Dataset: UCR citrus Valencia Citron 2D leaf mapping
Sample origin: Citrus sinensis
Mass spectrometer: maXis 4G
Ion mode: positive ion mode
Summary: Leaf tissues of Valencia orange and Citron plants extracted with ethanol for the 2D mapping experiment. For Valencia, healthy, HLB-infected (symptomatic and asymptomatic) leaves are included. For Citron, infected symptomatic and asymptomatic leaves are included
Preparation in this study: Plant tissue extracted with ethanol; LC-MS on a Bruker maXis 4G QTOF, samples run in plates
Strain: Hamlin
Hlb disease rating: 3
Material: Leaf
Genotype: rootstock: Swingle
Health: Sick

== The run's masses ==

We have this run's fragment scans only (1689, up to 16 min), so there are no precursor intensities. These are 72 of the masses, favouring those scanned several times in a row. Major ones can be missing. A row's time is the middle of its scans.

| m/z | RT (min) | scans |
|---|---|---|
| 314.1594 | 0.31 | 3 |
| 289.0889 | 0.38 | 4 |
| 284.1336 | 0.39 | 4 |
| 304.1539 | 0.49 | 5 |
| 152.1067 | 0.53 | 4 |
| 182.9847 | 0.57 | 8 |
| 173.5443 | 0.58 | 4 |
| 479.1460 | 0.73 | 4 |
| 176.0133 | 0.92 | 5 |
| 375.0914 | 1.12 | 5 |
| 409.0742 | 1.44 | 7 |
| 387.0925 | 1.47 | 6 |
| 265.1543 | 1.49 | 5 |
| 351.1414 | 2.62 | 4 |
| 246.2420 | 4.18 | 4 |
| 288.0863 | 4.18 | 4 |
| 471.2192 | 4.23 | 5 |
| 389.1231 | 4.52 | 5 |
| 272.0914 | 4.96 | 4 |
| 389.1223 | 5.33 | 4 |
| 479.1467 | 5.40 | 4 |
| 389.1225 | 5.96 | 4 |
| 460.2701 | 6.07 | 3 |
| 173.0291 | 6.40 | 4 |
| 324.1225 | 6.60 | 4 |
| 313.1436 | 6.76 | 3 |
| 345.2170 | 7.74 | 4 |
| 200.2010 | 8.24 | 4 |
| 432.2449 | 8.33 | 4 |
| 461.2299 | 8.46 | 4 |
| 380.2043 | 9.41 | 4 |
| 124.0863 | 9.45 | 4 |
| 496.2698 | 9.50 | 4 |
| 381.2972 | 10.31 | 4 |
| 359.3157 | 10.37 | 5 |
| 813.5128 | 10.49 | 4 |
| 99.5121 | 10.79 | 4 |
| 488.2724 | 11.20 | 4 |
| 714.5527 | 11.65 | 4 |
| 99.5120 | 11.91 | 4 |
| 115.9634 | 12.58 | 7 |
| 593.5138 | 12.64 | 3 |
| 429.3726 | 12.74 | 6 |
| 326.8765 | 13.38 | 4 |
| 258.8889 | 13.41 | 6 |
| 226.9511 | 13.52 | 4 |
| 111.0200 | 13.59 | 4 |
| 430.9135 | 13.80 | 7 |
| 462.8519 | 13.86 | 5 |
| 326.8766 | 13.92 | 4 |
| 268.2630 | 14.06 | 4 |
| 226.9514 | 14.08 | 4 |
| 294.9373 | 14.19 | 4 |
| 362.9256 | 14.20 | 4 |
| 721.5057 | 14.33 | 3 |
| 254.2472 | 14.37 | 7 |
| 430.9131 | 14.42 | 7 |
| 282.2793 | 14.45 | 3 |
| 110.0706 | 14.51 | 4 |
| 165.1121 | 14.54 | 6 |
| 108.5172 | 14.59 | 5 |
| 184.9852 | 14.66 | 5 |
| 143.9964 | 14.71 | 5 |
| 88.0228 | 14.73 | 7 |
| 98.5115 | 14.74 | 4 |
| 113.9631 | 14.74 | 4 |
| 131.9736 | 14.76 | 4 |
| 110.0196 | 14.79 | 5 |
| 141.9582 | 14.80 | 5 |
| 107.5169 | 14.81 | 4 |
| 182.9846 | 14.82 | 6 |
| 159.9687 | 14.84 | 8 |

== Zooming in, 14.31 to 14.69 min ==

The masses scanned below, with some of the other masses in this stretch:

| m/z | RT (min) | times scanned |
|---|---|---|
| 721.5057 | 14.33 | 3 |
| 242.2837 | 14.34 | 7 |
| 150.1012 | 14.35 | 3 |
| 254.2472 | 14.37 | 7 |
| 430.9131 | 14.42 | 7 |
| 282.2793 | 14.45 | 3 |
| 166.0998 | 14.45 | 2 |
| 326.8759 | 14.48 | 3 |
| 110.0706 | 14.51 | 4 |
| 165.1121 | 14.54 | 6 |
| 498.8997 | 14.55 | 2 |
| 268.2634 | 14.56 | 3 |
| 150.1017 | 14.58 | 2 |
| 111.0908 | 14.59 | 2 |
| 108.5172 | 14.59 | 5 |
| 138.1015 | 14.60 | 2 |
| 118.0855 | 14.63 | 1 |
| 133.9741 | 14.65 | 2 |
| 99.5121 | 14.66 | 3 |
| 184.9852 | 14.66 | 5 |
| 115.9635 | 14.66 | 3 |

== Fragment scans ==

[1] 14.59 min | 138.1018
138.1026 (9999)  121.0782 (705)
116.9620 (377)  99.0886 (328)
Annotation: Composition C7H12N3+; not identified further. This scan alone may not settle the call.

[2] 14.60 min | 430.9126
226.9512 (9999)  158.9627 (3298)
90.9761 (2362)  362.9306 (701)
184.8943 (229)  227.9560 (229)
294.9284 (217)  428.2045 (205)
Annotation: Reads as salt cluster ion.

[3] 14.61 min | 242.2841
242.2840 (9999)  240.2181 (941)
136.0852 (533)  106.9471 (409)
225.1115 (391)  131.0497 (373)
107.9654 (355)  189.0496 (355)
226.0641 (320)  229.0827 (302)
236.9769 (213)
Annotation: Tentative composition C16H36N+.

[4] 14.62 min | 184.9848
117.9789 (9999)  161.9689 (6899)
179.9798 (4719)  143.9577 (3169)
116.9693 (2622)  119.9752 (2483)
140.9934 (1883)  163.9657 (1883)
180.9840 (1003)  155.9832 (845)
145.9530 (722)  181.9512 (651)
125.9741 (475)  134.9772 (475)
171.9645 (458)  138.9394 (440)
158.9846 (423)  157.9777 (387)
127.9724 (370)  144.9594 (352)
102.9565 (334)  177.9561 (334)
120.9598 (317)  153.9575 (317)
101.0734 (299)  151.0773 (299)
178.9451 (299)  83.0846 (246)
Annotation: Reads as inorganic or metal-containing ion.

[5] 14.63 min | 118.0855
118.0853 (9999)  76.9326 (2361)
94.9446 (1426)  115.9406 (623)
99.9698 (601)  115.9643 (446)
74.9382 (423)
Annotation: Composition C5H12NO2+; not identified further. This scan alone may not settle the call.

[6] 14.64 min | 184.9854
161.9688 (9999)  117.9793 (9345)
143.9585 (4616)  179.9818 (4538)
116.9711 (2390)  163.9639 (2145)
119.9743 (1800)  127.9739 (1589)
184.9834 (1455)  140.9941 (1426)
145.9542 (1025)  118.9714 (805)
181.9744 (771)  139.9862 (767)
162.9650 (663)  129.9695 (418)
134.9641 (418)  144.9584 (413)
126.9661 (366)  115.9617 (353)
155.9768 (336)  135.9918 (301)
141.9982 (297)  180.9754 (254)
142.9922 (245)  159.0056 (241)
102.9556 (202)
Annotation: Reads as inorganic or metal-containing ion.

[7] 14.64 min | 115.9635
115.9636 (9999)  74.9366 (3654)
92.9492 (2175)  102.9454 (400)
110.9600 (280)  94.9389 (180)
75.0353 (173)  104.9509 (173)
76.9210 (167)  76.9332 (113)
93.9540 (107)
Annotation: Reads as inorganic or metal-containing ion.

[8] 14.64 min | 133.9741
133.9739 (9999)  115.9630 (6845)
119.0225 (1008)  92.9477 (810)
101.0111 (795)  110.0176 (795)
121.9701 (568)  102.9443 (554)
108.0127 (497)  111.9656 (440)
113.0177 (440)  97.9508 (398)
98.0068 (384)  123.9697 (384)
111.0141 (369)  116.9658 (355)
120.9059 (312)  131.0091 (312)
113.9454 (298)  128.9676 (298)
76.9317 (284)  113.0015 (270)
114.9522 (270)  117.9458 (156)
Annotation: Reads as inorganic or metal-containing ion. This scan alone may not settle the call.

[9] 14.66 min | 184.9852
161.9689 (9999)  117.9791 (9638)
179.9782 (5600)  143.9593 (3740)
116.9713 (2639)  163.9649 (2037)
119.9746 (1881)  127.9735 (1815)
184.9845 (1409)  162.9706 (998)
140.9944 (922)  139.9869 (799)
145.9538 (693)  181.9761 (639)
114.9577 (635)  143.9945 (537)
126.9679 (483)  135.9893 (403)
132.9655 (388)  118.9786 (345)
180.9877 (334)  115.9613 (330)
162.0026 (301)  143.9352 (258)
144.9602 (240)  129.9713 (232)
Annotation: Reads as inorganic or metal-containing ion.

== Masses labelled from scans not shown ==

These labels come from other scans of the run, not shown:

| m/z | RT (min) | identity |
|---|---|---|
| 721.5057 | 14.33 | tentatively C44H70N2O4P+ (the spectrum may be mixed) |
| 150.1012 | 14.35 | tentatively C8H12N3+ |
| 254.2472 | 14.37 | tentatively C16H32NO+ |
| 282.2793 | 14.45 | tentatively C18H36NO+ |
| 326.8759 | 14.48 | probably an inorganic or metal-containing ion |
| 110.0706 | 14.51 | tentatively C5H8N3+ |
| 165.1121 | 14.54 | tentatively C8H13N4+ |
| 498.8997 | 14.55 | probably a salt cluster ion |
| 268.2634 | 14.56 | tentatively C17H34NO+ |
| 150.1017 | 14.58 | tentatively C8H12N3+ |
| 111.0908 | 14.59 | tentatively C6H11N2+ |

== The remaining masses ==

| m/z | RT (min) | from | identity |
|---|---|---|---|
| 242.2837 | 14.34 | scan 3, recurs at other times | tentatively C16H36N+ (perhaps background, or a peak's tail) |
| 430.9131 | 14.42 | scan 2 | probably a salt cluster ion |
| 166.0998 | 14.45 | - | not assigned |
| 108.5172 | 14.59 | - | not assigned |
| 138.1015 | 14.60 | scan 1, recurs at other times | probably C7H12N3+ (perhaps background, or a peak's tail) |
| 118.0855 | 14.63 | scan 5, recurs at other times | probably C5H12NO2+ (perhaps background, or a peak's tail) |
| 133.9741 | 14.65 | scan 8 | probably an inorganic or metal-containing ion |
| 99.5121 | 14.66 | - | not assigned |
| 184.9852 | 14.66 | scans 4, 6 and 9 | probably an inorganic or metal-containing ion |
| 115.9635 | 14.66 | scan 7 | probably an inorganic or metal-containing ion |